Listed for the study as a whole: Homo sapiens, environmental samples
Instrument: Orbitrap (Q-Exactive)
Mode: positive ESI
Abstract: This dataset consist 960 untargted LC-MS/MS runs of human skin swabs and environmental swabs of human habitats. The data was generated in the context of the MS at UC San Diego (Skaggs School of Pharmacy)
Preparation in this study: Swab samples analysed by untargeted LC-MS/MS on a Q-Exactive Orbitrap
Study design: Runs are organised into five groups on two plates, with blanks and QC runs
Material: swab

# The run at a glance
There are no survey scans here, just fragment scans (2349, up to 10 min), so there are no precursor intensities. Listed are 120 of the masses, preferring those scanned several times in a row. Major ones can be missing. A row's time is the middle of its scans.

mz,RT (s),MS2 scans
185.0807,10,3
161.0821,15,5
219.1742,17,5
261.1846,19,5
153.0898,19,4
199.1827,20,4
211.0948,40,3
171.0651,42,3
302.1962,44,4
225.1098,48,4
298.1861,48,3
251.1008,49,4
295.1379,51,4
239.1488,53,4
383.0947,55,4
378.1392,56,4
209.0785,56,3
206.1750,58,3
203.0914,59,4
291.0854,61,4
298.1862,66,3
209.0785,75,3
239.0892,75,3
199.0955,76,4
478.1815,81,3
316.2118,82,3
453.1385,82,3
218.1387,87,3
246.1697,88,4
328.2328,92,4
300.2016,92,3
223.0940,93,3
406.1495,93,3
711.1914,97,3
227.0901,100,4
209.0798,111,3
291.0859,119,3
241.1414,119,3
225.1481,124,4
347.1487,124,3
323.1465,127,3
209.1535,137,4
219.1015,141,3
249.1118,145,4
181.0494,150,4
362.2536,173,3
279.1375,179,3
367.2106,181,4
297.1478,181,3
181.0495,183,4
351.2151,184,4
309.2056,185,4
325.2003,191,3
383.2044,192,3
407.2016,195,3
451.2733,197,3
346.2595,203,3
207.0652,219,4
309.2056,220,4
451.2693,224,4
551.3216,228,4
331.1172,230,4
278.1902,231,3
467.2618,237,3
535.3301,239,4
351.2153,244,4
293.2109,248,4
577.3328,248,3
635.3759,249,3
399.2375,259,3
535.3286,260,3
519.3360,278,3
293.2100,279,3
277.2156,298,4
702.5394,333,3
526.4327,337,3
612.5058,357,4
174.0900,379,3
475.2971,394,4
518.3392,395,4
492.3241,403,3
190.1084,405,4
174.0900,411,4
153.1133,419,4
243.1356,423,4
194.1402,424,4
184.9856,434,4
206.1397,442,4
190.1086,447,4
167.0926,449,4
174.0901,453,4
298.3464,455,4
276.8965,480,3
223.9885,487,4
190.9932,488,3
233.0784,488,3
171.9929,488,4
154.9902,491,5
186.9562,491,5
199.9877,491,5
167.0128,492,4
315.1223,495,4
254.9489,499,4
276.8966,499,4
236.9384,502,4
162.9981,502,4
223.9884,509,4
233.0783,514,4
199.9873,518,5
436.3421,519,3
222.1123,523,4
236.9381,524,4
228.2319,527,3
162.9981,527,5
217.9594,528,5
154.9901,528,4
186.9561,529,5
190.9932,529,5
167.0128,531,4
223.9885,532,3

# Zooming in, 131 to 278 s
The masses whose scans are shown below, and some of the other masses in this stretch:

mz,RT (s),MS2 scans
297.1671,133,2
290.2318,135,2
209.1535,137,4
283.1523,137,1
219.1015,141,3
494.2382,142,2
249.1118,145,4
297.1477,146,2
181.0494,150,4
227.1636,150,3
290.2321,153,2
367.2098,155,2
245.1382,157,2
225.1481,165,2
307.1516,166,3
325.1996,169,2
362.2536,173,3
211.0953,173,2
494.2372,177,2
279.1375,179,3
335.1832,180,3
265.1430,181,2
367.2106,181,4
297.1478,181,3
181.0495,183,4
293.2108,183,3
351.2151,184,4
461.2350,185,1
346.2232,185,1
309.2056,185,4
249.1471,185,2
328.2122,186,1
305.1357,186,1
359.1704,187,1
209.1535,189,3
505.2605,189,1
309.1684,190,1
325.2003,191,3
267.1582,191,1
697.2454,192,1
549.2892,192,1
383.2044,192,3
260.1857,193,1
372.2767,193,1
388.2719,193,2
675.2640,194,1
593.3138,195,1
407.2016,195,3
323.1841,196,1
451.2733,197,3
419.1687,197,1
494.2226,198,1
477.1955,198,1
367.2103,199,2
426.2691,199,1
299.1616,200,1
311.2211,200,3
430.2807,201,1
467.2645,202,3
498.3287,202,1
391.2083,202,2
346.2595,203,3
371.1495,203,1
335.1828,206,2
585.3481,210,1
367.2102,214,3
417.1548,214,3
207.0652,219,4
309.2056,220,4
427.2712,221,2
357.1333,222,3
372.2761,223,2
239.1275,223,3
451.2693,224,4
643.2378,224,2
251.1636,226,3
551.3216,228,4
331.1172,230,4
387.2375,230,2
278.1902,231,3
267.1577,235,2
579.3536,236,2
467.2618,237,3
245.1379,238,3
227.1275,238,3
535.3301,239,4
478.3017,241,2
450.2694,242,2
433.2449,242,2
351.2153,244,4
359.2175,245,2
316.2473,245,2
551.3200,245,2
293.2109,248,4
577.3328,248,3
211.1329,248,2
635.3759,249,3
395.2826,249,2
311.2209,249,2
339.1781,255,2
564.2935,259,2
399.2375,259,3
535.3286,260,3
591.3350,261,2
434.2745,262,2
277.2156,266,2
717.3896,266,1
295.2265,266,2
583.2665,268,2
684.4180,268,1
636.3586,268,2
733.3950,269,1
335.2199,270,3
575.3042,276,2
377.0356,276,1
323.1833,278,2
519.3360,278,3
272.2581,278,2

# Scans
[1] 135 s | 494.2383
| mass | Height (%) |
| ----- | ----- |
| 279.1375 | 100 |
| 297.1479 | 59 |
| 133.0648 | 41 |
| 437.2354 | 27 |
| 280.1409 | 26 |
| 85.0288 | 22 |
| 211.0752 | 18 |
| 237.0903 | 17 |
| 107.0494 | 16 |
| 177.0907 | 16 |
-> Ion C25H36NO9+, likely [M+NH4]+ of C25H32O9; structure open. (p = 0.88).
Fragment ions: m/z 297.1479 C19H21O3+ | m/z 237.0903 C16H13O2+ | m/z 211.0752 C14H11O2+ | m/z 177.0907 C11H13O2+ | m/z 133.0648 C9H9O+ | m/z 107.0494 C7H7O+ | m/z 85.0288 C4H5O2+

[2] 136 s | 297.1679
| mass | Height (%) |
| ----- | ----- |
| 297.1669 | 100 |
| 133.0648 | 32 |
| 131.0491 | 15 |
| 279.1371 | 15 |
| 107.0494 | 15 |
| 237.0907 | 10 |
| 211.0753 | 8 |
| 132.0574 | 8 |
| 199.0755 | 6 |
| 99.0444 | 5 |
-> Small ions: 99.0444 C5H7O2+. Formula: undetermined. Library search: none.

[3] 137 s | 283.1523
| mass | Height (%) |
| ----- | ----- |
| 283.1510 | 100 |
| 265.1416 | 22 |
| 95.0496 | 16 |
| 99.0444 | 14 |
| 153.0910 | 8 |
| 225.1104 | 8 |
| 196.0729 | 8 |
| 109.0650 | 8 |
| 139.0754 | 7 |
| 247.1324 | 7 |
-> Precursor loses H2O to 265.1416, 2 H2O to 247.1324. Small ions: 109.0650 C7H9O+, 99.0444 C5H7O2+. Formula: undetermined. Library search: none.

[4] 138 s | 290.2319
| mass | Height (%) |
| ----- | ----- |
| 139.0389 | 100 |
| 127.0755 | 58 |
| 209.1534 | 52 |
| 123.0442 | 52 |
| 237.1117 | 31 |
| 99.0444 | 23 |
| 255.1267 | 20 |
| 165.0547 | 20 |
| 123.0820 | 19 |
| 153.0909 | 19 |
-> Ion C15H32NO4+, likely [M+H]+ of C15H31NO4; structure open. A better scan would help confirm this. (p = 0.70).
Fragment ions: m/z 209.1534 C13H21O2+ | m/z 153.0909 C9H13O2+ | m/z 127.0755 C7H11O2+ | m/z 123.0442 C7H7O2+ | m/z 99.0444 C5H7O2+

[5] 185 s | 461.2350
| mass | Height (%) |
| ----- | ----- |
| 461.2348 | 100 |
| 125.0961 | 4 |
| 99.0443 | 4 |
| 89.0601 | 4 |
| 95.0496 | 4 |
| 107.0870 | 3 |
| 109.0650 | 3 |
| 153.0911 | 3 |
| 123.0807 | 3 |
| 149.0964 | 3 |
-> Ion C20H38NaO10+, likely [M+Na]+ of C20H38O10; structure open. Another ion of the same compound would help confirm this. (p = 0.75).
Fragment ions: m/z 461.2348 C20H38NaO10+ precursor | m/z 153.0911 C9H13O2+ | m/z 149.0964 C10H13O+ | m/z 109.0650 C7H9O+ | m/z 99.0443 C5H7O2+ | m/z 95.0496 C6H7O+ | m/z 89.0601 C4H9O2+

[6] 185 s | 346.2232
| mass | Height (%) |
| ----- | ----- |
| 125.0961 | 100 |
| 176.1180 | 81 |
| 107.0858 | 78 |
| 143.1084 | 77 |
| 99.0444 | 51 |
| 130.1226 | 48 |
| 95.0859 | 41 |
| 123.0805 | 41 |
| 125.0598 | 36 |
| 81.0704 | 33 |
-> Ion formula probably C17H32NO6+. (p = 0.74).
Fragment ions: m/z 125.0598 C7H9O2+ | m/z 107.0858 C8H11+ | m/z 99.0444 C5H7O2+ | m/z 95.0859 C7H11+ | m/z 81.0704 C6H9+

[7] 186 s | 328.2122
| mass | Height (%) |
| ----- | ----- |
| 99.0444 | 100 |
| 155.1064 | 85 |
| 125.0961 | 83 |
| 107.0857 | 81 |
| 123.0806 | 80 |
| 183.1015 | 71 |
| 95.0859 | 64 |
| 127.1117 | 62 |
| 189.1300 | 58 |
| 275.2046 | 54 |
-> Ion formula probably C17H30NO5+. May be an in-source fragment. (p = 0.73).
Fragment ions: m/z 183.1015 C10H15O3+ | m/z 155.1064 C9H15O2+ | m/z 127.1117 C8H15O+ | m/z 107.0857 C8H11+ | m/z 99.0444 C5H7O2+ | m/z 95.0859 C7H11+

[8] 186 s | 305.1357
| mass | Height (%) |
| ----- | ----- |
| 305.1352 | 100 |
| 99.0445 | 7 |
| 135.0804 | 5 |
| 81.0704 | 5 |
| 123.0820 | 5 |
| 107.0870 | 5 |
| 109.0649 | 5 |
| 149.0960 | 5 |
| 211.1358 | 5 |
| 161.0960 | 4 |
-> Ion C15H22NaO5+, likely [M+Na]+ of C15H22O5; structure open. A better scan would help confirm this. (p = 0.88).
Fragment ions: m/z 305.1352 C15H22NaO5+ precursor | m/z 161.0960 C11H13O+ | m/z 149.0960 C10H13O+ | m/z 135.0804 C9H11O+ | m/z 109.0649 C7H9O+ | m/z 99.0445 C5H7O2+ | m/z 81.0704 C6H9+

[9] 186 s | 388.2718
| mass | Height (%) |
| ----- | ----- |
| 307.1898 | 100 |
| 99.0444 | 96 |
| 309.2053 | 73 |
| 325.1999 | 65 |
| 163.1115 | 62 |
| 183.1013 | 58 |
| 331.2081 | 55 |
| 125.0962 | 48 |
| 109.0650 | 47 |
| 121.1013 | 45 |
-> Small ions: 121.1013 C9H13+, 109.0650 C7H9O+, 99.0444 C5H7O2+. Formula: undetermined. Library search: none.

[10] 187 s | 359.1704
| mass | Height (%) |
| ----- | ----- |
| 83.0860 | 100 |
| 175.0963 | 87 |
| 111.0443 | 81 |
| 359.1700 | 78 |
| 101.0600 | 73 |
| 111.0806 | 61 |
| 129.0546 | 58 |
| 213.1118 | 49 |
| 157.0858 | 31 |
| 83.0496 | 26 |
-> Ion formula probably C17H27O8+. A better scan would help confirm this. (p = 0.75).
Fragment ions: m/z 359.1700 C17H27O8+ precursor | m/z 213.1118 C11H17O4+ | m/z 175.0963 C8H15O4+ | m/z 157.0858 C8H13O3+ | m/z 129.0546 C6H9O3+ | m/z 111.0806 C7H11O+ | m/z 111.0443 C6H7O2+ | m/z 101.0600 C5H9O2+ | m/z 83.0860 C6H11+ | m/z 83.0496 C5H7O+

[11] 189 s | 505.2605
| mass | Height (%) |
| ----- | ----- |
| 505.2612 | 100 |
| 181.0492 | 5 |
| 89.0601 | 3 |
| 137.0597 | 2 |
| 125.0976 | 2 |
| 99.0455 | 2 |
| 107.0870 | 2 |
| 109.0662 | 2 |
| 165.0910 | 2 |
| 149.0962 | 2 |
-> Ion formula probably C22H42NaO11+. Another ion of the same compound would help confirm this.

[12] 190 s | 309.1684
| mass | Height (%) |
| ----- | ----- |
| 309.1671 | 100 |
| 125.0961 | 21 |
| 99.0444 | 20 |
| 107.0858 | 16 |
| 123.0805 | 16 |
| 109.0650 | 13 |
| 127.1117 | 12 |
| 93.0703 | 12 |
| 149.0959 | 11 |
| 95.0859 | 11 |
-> Small ions: 127.1117 C8H15O+, 109.0650 C7H9O+, 107.0858 C8H11+, 99.0444 C5H7O2+, 95.0859 C7H11+, 93.0703 C7H9+. Candidate ion formulas, none certain: C17H25O5+ 0.30. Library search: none.

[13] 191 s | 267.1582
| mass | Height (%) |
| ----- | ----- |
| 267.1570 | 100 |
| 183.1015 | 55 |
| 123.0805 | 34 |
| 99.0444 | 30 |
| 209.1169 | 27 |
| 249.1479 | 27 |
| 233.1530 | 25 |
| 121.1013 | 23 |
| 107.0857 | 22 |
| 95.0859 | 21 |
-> Precursor loses H2O to 249.1479, C6H10O4 to 121.1013. Candidate ion formulas, none certain: C15H23O4+ 0.89. If C15H23O4+: assigned product ions: 249.1479 C15H21O3+, 209.1169 C12H17O3+, 183.1015 C10H15O3+, 121.1013 C9H13+, 107.0857 C8H11+, 99.0444 C5H7O2+, 95.0859 C7H11+. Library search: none.

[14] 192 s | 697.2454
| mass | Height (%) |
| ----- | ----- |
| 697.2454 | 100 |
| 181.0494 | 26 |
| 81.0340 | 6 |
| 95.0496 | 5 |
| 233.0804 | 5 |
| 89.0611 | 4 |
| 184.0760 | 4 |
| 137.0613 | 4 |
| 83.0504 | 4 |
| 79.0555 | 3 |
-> [M+Na]+ of C34H42O14; a weak lead is COc1cc(CC(CO)C(CO)Cc2ccc(OC3OC(COC(=O)c4ccc(O)c(OC)c4)C(O)C(O)C3O)c(OC)c2)ccc1O or something close to it. Another ion of the same compound would help confirm this. (p = 0.52).
Fragment ions: m/z 697.2454 C34H42NaO14+ precursor | m/z 233.0804 C13H13O4+ | m/z 181.0494 C9H9O4+ | m/z 95.0496 C6H7O+ | m/z 81.0340 C5H5O+

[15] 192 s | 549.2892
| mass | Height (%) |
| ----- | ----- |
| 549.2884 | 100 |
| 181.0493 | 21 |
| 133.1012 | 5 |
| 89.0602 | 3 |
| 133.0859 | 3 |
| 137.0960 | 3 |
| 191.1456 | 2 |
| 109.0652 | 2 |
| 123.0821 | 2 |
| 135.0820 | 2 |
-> Ion C24H46NaO12+, likely [M+Na]+ of C24H46O12; structure open. Another ion of the same compound would help confirm this. (p = 0.83).
Fragment ions: m/z 549.2884 C24H46NaO12+ precursor | m/z 181.0493 C9H9O4+ | m/z 137.0960 C9H13O+ | m/z 133.1012 C10H13+ | m/z 133.0859 C6H13O3+ | m/z 109.0652 C7H9O+ | m/z 89.0602 C4H9O2+

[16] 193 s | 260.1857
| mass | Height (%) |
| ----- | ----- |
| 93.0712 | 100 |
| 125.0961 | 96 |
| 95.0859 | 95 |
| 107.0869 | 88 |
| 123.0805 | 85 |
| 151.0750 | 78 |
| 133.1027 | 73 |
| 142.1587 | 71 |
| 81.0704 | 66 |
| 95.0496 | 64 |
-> The ion is C13H26NO4+. A better scan would help confirm this.

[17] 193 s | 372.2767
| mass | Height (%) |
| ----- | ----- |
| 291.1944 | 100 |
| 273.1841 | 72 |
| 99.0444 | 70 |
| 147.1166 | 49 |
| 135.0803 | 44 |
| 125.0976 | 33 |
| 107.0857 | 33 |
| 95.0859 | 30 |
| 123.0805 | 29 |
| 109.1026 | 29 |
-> Small ions: 147.1166 C11H15+, 135.0803 C9H11O+, 107.0857 C8H11+, 99.0444 C5H7O2+, 95.0859 C7H11+. Formula: undetermined. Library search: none.

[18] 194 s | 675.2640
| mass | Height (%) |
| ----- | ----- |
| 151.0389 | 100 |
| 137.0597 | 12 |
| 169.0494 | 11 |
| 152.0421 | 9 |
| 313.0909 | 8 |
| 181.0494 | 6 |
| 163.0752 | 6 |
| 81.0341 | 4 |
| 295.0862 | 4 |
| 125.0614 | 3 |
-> Elutes with scan 14, and the two masses fit one molecule, C34H42O14, as [M+Na]+ there and [M+H]+ here. [M+H]+ of C34H42O14; a weak lead is COc1cc(CC(CO)C(CO)Cc2ccc(OC3OC(COC(=O)c4ccc(O)c(OC)c4)C(O)C(O)C3O)c(OC)c2)ccc1O or something close to it. (p = 0.52).
Fragment ions: m/z 313.0909 C14H17O8+ | m/z 181.0494 C9H9O4+ | m/z 169.0494 C8H9O4+ | m/z 163.0752 C10H11O2+ | m/z 151.0389 C8H7O3+ | m/z 137.0597 C8H9O2+ | m/z 81.0341 C5H5O+
Structure candidates for C34H42O14 [M+H]+, most likely first: COc1cc(CC(CO)C(CO)Cc2ccc(OC3OC(COC(=O)c4ccc(O)c(OC)c4)C(O)C(O)C3O)c(OC)c2)ccc1O: 41% | not listed: 59%

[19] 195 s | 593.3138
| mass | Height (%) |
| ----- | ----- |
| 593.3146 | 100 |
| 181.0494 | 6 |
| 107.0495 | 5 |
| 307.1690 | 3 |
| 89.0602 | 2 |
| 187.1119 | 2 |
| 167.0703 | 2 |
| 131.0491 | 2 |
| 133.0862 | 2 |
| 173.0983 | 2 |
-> Ion C26H50NaO13+, likely [M+Na]+ of C26H50O13; structure open. Another ion of the same compound would help confirm this. (p = 0.76).
Fragment ions: m/z 593.3146 C26H50NaO13+ precursor | m/z 307.1690 C21H23O2+ | m/z 187.1119 C13H15O+ | m/z 181.0494 C9H9O4+ | m/z 167.0703 C9H11O3+ | m/z 133.0862 C6H13O3+ | m/z 131.0491 C9H7O+ | m/z 107.0495 C7H7O+ | m/z 89.0602 C4H9O2+

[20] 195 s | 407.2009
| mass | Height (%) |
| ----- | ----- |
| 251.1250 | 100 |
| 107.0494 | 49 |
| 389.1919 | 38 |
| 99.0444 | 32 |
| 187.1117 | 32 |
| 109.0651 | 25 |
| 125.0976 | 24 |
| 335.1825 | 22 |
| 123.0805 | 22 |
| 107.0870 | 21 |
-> Precursor loses H2O to 389.1919. Small ions: 109.0651 C7H9O+, 107.0494 C7H7O+, 99.0444 C5H7O2+. Formula: undetermined. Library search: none.

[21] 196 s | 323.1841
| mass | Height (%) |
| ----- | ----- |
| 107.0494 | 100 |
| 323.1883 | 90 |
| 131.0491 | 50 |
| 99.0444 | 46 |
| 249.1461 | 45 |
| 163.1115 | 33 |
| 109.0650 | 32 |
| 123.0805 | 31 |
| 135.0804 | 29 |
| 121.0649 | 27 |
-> Candidate ion formulas, none certain: C18H27O5+ 0.74. If C18H27O5+: assigned ions: 163.1115 C11H15O+, 135.0804 C9H11O+, 131.0491 C9H7O+, 121.0649 C8H9O+, 109.0650 C7H9O+, 107.0494 C7H7O+, 99.0444 C5H7O2+. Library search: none. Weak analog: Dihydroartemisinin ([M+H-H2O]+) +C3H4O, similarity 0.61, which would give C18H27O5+.

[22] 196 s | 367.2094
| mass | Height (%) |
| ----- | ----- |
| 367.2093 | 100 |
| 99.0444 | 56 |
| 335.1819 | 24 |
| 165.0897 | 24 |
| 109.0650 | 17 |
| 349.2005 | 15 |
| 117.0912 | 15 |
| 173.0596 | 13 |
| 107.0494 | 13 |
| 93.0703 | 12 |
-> Small ions: 117.0912 C6H13O2+, 109.0650 C7H9O+, 107.0494 C7H7O+, 99.0444 C5H7O2+, 93.0703 C7H9+. Formula: undetermined. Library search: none.

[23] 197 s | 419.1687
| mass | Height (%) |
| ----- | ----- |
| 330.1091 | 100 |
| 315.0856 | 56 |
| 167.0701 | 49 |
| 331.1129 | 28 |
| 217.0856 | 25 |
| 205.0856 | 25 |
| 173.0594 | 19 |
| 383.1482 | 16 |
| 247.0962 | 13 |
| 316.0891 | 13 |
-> Likely syringaresinol, COc1cc(C2OCC3C(c4cc(OC)c(O)c(OC)c4)OCC23)cc(OC)c1O or a close isomer (C22H26O8, [M+H]+). (p = 0.80).
Fragment ions: m/z 383.1482 C22H23O6+ (loss of 2 H2O) | m/z 330.1091 C18H18O6+• | m/z 315.0856 C17H15O6+ | m/z 247.0962 C14H15O4+ | m/z 217.0856 C13H13O3+ | m/z 205.0856 C12H13O3+ | m/z 173.0594 C11H9O2+ | m/z 167.0701 C9H11O3+
Structure candidates for C22H26O8 [M+H]+, most likely first: syringaresinol, COc1cc(C2OCC3C(c4cc(OC)c(O)c(OC)c4)OCC23)cc(OC)c1O: 34% | not listed: 66%

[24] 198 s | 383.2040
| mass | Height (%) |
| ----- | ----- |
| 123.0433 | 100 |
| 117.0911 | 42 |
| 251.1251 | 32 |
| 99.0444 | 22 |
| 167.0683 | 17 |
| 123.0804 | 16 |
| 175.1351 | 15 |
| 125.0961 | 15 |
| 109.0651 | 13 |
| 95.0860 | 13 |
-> Small ions: 117.0911 C6H13O2+, 109.0651 C7H9O+, 99.0444 C5H7O2+, 95.0860 C7H11+. Formula: undetermined. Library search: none.

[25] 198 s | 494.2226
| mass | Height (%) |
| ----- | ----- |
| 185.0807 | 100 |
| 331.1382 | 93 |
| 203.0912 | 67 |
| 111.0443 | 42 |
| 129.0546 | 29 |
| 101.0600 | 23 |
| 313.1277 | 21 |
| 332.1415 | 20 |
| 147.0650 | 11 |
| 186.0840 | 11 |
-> Tentatively O=C(O)CCCCC(=O)OCC(COC(=O)CCCCC(=O)O)OC(=O)CCCCC(=O)O (C21H32O12, [M+NH4]+). (p = 0.70).
Fragment ions: m/z 331.1382 C15H23O8+ | m/z 313.1277 C15H21O7+ | m/z 203.0912 C9H15O5+ | m/z 185.0807 C9H13O4+ | m/z 147.0650 C6H11O4+ | m/z 129.0546 C6H9O3+ | m/z 111.0443 C6H7O2+ | m/z 101.0600 C5H9O2+
Structure candidates for C21H32O12 [M+NH4]+, most likely first: O=C(O)CCCCC(=O)OCC(COC(=O)CCCCC(=O)O)OC(=O)CCCCC(=O)O: 70% | not listed: 30%

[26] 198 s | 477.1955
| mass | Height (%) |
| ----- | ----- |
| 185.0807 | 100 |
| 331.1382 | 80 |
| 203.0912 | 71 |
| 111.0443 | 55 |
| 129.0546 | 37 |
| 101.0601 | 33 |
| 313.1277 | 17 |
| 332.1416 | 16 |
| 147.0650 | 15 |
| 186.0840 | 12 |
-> Appears at about the same time as scan 25, and together they fit one molecule, C21H32O12, as [M+NH4]+ there and [M+H]+ here. Tentatively O=C(O)CCCCC(=O)OCC(COC(=O)CCCCC(=O)O)OC(=O)CCCCC(=O)O (C21H32O12, [M+H]+). (p = 0.69).
Fragment ions: m/z 331.1382 C15H23O8+ | m/z 313.1277 C15H21O7+ | m/z 203.0912 C9H15O5+ | m/z 185.0807 C9H13O4+ | m/z 147.0650 C6H11O4+ | m/z 129.0546 C6H9O3+ | m/z 111.0443 C6H7O2+ | m/z 101.0601 C5H9O2+
Structure candidates for C21H32O12 [M+H]+, most likely first: O=C(O)CCCCC(=O)OCC(COC(=O)CCCCC(=O)O)OC(=O)CCCCC(=O)O: 69% | not listed: 31%

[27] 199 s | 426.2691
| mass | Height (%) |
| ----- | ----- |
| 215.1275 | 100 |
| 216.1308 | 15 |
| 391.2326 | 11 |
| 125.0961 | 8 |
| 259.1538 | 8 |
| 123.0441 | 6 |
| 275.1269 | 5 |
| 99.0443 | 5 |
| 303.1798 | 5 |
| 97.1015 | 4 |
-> Ion formula probably C19H40NO9+. (p = 0.77).
Fragment ions: m/z 391.2326 C19H35O8+ (loss of H2O + NH3) | m/z 215.1275 C11H19O4+ | m/z 123.0441 C7H7O2+ | m/z 99.0443 C5H7O2+ | m/z 97.1015 C7H13+

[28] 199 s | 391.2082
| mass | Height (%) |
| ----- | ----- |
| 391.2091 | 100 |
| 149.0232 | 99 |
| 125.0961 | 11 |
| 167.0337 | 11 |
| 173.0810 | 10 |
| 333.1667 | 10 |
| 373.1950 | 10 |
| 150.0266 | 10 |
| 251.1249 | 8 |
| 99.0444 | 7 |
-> Ion formula probably C20H32NaO6+. A better scan would help confirm this. (p = 0.73).
Fragment ions: m/z 391.2091 C20H32NaO6+ precursor | m/z 333.1667 C17H26NaO5+ (loss of C3H6O) | m/z 251.1249 C12H20NaO4+ | m/z 173.0810 C8H13O4+ | m/z 167.0337 C8H7O4+ | m/z 149.0232 C8H5O3+ | m/z 99.0444 C5H7O2+

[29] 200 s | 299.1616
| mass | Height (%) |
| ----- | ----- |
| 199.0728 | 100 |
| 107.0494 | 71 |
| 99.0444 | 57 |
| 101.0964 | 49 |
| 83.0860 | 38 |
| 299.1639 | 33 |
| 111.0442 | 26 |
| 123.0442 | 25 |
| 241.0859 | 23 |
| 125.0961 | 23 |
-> Tentatively Bis(2-butoxyethyl) hydrogen phosphate, CCCCOCCOP(=O)(O)OCCOCCCC (C12H27O6P, [M+H]+). (p = 0.58).
Fragment ions: m/z 299.1639 C12H28O6P+ precursor | m/z 199.0728 C6H16O5P+ | m/z 123.0442 C7H7O2+ | m/z 111.0442 C6H7O2+ | m/z 107.0494 C7H7O+ | m/z 101.0964 C6H13O+ | m/z 99.0444 C5H7O2+ | m/z 83.0860 C6H11+
Structure candidates for C12H27O6P [M+H]+, most likely first: Bis(2-butoxyethyl) hydrogen phosphate, CCCCOCCOP(=O)(O)OCCOCCCC: 58% | not listed: 42%

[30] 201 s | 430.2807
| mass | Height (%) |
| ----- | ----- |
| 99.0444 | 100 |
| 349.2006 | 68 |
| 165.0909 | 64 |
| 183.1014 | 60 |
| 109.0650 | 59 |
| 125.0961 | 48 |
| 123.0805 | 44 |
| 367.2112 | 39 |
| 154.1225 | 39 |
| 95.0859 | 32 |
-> Ion formula probably C22H40NO7+. A better scan would help confirm this. (p = 0.87).
Fragment ions: m/z 367.2112 C20H31O6+ | m/z 349.2006 C20H29O5+ | m/z 183.1014 C10H15O3+ | m/z 165.0909 C10H13O2+ | m/z 154.1225 C9H16NO+ | m/z 109.0650 C7H9O+ | m/z 99.0444 C5H7O2+ | m/z 95.0859 C7H11+

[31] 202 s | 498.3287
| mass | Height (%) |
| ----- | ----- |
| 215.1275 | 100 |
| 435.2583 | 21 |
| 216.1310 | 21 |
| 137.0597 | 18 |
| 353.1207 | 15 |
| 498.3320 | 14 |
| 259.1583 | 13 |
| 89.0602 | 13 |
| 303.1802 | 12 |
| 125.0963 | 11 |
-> Ion formula probably C23H48NO10+. (p = 0.58).
Fragment ions: m/z 498.3320 C23H48NO10+ precursor | m/z 435.2583 C21H39O9+ | m/z 215.1275 C11H19O4+ | m/z 137.0597 C8H9O2+ | m/z 89.0602 C4H9O2+

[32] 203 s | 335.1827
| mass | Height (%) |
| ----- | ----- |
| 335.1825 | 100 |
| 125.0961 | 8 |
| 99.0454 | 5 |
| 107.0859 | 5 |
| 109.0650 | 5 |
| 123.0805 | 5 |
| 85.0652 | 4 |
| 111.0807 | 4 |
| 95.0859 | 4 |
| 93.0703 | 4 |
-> Ion C17H28NaO5+, likely [M+Na]+ of C17H28O5; structure open. A better scan would help confirm this. (p = 0.75).
Fragment ions: m/z 335.1825 C17H28NaO5+ precursor | m/z 111.0807 C7H11O+ | m/z 109.0650 C7H9O+ | m/z 107.0859 C8H11+ | m/z 95.0859 C7H11+ | m/z 93.0703 C7H9+ | m/z 85.0652 C5H9O+

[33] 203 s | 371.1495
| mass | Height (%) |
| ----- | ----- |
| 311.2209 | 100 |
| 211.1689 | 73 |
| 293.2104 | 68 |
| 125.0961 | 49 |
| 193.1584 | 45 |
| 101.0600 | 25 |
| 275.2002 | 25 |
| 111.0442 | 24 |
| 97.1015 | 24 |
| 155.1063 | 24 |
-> Ion formula probably C21H23O6+. A better scan would help confirm this.

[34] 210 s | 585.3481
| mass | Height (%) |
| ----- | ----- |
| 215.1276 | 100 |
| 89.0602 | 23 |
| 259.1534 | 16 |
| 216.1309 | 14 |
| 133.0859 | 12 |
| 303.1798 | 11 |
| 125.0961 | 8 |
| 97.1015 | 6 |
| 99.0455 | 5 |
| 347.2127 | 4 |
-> Ion C27H53O13+, likely [M+H]+ of C27H52O13; structure open. (p = 0.92).
Fragment ions: m/z 303.1798 C15H27O6+ | m/z 259.1534 C13H23O5+ | m/z 215.1276 C11H19O4+ | m/z 133.0859 C6H13O3+ | m/z 97.1015 C7H13+ | m/z 89.0602 C4H9O2+
Structure candidates for C27H52O13 [M+H]+, most likely first: O=C(O)CCCCCCCC(=O)OCCOCCOCCOCCOCCOCCOCCOCCOCCO (in silico): 9% | O=C(CCCCCCCC(=O)OCCOCCOCCOCCOCCO)OCCOCCOCCOCCO (in silico): 8% | not listed: 83%

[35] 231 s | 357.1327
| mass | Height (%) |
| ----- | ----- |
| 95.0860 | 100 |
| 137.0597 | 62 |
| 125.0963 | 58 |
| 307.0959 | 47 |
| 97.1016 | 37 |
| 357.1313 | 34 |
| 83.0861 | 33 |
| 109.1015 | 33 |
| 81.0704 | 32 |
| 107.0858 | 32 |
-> Ion C20H21O6+, likely [M+H]+ of C20H20O6; structure open. (p = 0.74).
Fragment ions: m/z 357.1313 C20H21O6+ precursor | m/z 307.0959 C19H15O4+ | m/z 137.0597 C8H9O2+ | m/z 109.1015 C8H13+ | m/z 107.0858 C8H11+ | m/z 97.1016 C7H13+ | m/z 95.0860 C7H11+ | m/z 83.0861 C6H11+ | m/z 81.0704 C6H9+
Structure candidates for C20H20O6 [M+H]+, most likely first: Pluviatilol, COc1cc(C2OCC3C(c4ccc5c(c4)OCO5)OCC23)ccc1O: 21% | Conidendrin, COc1cc(C2c3cc(O)c(OC)cc3CC3C(=O)OCC32)ccc1O: 18% | Balanophonin, COc1cc(C2Oc3c(OC)cc(C=CC=O)cc3C2CO)ccc1O: 9% | Pluviatolide, COc1cc(CC2C(=O)OCC2Cc2ccc3c(c2)OCO3)ccc1O: 5% | Cubebin, OC1OCC(Cc2ccc3c(c2)OCO3)C1Cc1ccc2c(c1)OCO2: 4% | not listed: 43%

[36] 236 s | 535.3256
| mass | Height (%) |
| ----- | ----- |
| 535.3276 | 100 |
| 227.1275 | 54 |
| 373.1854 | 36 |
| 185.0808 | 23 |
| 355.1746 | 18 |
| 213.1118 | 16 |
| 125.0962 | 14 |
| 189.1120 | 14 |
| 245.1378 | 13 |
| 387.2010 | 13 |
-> The ion is best explained as C30H47O8+.
Fragment ions: m/z 535.3276 C30H47O8+ precursor | m/z 387.2010 C19H31O8+ | m/z 373.1854 C18H29O8+ | m/z 355.1746 C18H27O7+ | m/z 245.1378 C12H21O5+ | m/z 227.1275 C12H19O4+ | m/z 213.1118 C11H17O4+ | m/z 189.1120 C9H17O4+ | m/z 185.0808 C9H13O4+

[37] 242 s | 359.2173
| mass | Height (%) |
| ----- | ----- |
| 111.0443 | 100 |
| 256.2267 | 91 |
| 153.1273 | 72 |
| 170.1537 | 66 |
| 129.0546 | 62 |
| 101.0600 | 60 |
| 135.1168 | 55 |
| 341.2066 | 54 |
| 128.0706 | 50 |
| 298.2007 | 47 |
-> Ion C17H31N2O6+; neutral C17H30N2O6, RDBE 4; structure open.
Fragment ions: m/z 341.2066 C17H29N2O5+ (loss of H2O) | m/z 298.2007 C16H28NO4+ (loss of CH3NO2) | m/z 256.2267 C15H30NO2+ | m/z 170.1537 C10H20NO+ | m/z 153.1273 C10H17O+ | m/z 135.1168 C10H15+ | m/z 129.0546 C6H9O3+ | m/z 128.0706 C6H10NO2+ | m/z 111.0443 C6H7O2+ | m/z 101.0600 C5H9O2+

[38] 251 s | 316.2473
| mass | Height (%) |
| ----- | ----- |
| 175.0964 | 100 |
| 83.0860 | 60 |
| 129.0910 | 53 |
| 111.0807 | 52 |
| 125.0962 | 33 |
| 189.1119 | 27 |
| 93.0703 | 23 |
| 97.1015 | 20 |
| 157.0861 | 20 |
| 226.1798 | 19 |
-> Ion formula probably C17H34NO4+. (p = 0.59).
Fragment ions: m/z 226.1798 C13H24NO2+ (loss of C4H10O2) | m/z 189.1119 C9H17O4+ | m/z 175.0964 C8H15O4+ | m/z 157.0861 C8H13O3+ | m/z 129.0910 C7H13O2+ | m/z 111.0807 C7H11O+ | m/z 97.1015 C7H13+ | m/z 93.0703 C7H9+ | m/z 83.0860 C6H11+

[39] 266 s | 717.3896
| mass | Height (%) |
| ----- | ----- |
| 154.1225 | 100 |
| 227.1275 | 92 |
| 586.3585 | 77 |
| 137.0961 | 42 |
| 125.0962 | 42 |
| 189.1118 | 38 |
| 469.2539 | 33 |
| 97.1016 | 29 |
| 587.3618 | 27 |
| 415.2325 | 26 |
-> Small ions: 154.1225 C9H16NO+, 137.0961 C9H13O+, 97.1016 C7H13+. Formula: undetermined. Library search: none.

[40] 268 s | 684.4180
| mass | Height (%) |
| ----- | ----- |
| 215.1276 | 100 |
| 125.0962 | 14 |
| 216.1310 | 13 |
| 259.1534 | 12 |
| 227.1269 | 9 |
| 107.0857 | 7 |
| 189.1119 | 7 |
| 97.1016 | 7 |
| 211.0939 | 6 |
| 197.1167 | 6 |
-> Small ions: 107.0857 C8H11+, 97.1016 C7H13+. Formula: undetermined. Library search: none.

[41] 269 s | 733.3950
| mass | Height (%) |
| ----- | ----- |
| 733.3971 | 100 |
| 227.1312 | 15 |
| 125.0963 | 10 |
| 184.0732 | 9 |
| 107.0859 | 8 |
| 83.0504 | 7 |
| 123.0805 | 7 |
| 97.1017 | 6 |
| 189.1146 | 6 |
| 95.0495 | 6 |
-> Small ions: 107.0859 C8H11+, 97.1017 C7H13+, 95.0495 C6H7O+. Formula: undetermined. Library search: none.

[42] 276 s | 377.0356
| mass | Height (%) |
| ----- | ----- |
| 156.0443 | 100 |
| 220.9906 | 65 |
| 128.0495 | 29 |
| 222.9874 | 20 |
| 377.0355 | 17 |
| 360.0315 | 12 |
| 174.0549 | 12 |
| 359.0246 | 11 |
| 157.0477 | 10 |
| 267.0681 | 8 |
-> Ion formula probably C17H14ClN2O4S+. (p = 0.61).
Fragment ions: m/z 377.0355 C17H14ClN2O4S+ precursor | m/z 359.0246 C17H12ClN2O3S+ (loss of H2O) | m/z 267.0681 C16H12ClN2+ | m/z 174.0549 C10H8NO2+ | m/z 156.0443 C10H6NO+ | m/z 128.0495 C9H6N+
Structure candidates for C17H13ClN2O4S [M+H]+, most likely first: Cc1cc(N=Nc2c(O)ccc3ccccc23)c(S(=O)(=O)O)cc1Cl: 33% | Cc1cc(S(=O)(=O)O)c(N=Nc2c(O)ccc3ccccc23)cc1Cl: 12% | Cc1c(Cl)cc(S(=O)(=O)O)cc1N=Nc1c(O)ccc2ccccc12: 6% | not listed: 49%

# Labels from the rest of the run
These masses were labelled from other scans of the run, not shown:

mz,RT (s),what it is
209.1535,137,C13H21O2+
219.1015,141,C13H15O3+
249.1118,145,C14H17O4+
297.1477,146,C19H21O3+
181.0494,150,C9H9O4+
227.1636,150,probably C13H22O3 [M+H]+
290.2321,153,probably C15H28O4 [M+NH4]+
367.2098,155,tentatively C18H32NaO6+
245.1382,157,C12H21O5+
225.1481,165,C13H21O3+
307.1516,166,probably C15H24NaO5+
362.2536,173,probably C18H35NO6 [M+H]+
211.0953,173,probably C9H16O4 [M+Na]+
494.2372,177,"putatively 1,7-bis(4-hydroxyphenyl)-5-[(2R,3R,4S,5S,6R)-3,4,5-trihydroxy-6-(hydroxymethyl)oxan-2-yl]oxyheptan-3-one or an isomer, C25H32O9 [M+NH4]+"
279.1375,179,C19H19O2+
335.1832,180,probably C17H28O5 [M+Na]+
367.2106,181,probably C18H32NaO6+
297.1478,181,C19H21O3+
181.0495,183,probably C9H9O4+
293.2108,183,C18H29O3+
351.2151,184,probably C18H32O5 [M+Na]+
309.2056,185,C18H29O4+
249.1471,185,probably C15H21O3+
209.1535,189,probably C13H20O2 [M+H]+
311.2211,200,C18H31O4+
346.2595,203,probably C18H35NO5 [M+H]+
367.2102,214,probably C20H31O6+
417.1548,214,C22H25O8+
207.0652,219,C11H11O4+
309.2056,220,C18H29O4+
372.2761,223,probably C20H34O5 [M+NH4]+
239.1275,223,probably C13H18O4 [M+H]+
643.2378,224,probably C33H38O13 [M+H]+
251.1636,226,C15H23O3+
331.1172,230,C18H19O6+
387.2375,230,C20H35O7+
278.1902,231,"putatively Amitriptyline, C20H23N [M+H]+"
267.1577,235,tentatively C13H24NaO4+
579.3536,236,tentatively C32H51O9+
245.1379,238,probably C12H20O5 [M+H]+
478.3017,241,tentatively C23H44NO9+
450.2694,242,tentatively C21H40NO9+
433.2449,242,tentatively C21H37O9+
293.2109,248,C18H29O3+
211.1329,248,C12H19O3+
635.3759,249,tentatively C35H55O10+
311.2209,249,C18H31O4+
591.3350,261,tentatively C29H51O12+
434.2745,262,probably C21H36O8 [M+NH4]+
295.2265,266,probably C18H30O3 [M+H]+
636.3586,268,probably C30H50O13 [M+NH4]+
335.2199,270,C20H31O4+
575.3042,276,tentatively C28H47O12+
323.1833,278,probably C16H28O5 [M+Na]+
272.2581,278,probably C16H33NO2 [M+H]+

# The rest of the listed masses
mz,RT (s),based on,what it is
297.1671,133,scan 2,unknown
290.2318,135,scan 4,probably C15H31NO4 [M+H]+
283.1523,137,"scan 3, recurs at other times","unknown (perhaps background, or a peak's tail)"
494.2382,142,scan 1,probably C25H32O9 [M+NH4]+
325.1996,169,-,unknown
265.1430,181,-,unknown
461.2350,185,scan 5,probably C20H38O10 [M+Na]+
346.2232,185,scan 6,tentatively C17H32NO6+
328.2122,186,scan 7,tentatively C17H30NO5+
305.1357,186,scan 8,probably C15H22O5 [M+Na]+
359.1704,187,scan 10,tentatively C17H27O8+
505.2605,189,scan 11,tentatively C22H42NaO11+
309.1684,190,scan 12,unknown
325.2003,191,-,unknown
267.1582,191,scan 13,unknown
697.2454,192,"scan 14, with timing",probably [M+Na]+ of the molecule that gives 675.2640 (C34H42O14)
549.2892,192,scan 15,probably C24H46O12 [M+Na]+
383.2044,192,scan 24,unknown
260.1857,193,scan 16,probably C13H26NO4+
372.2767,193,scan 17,unknown
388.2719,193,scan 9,unknown
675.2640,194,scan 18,"tentatively COc1cc(CC(CO)C(CO)Cc2ccc(OC3OC(COC(=O)c4ccc(O)c(OC)c4)C(O)C(O)C3O)c(OC)c2)ccc1O or an isomer, C34H42O14 [M+H]+"
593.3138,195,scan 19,probably C26H50O13 [M+Na]+
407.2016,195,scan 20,unknown
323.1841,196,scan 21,unknown
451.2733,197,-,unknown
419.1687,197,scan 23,"likely syringaresinol or an isomer, C22H26O8 [M+H]+"
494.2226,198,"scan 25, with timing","probably [M+NH4]+ of the molecule that gives 477.1955 (C21H32O12), usually a lab contaminant"
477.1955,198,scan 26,"tentatively O=C(O)CCCCC(=O)OCC(COC(=O)CCCCC(=O)O)OC(=O)CCCCC(=O)O, C21H32O12 [M+H]+, usually a lab contaminant"
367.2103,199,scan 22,unknown
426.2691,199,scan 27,"tentatively C19H40NO9+, in a PEG-type series, so probably a contaminant"
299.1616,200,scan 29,"tentatively Bis(2-butoxyethyl) hydrogen phosphate, C12H27O6P [M+H]+, usually a lab contaminant"
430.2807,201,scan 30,tentatively C22H40NO7+
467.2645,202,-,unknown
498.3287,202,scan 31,tentatively C23H48NO10+
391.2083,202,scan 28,tentatively C20H32NaO6+
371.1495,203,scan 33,tentatively C21H23O6+
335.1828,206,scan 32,probably C17H28O5 [M+Na]+
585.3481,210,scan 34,probably C27H52O13 [M+H]+
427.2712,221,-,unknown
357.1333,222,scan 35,probably C20H20O6 [M+H]+
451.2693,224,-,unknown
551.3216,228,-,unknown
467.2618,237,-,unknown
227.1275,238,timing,probably [M+H-H2O]+ of the molecule that gives 245.1379 (C12H20O5)
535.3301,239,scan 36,C30H47O8+
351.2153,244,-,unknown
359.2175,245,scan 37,C17H31N2O6+
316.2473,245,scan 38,tentatively C17H34NO4+
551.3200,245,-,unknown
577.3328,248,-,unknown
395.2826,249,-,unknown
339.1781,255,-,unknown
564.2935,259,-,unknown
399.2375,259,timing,probably [M+H-H2O]+ of the molecule that gives 434.2745 (C21H36O8)
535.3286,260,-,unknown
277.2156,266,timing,probably [M+H-H2O]+ of the molecule that gives 295.2265 (C18H30O3)
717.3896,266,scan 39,unknown
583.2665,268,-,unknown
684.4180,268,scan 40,unknown
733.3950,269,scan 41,unknown
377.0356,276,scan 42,tentatively C17H14ClN2O4S+
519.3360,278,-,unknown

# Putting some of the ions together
- At 194 s, 2 masses probably come from one molecule, tentatively COc1cc(CC(CO)C(CO)Cc2ccc(OC3OC(COC(=O)c4ccc(O)c(OC)c4)C(O)C(O)C3O)c(OC)c2)ccc1O or an isomer (C34H42O14): 675.2640 [M+H]+ and 697.2454 [M+Na]+.
- At 198 s, 2 masses probably come from one molecule, tentatively O=C(O)CCCCC(=O)OCC(COC(=O)CCCCC(=O)O)OC(=O)CCCCC(=O)O (C21H32O12), usually a lab contaminant: 477.1955 [M+H]+ and 494.2226 [M+NH4]+.
- At 238 s, 2 masses probably come from one molecule, C12H20O5: 245.1379 [M+H]+ and 227.1275 [M+H-H2O]+.
- At 262 s, 2 masses probably come from one molecule, C21H36O8: 434.2745 [M+NH4]+ and 399.2375 [M+H-H2O]+.
- At 266 s, 2 masses probably come from one molecule, C18H30O3: 295.2265 [M+H]+ and 277.2156 [M+H-H2O]+.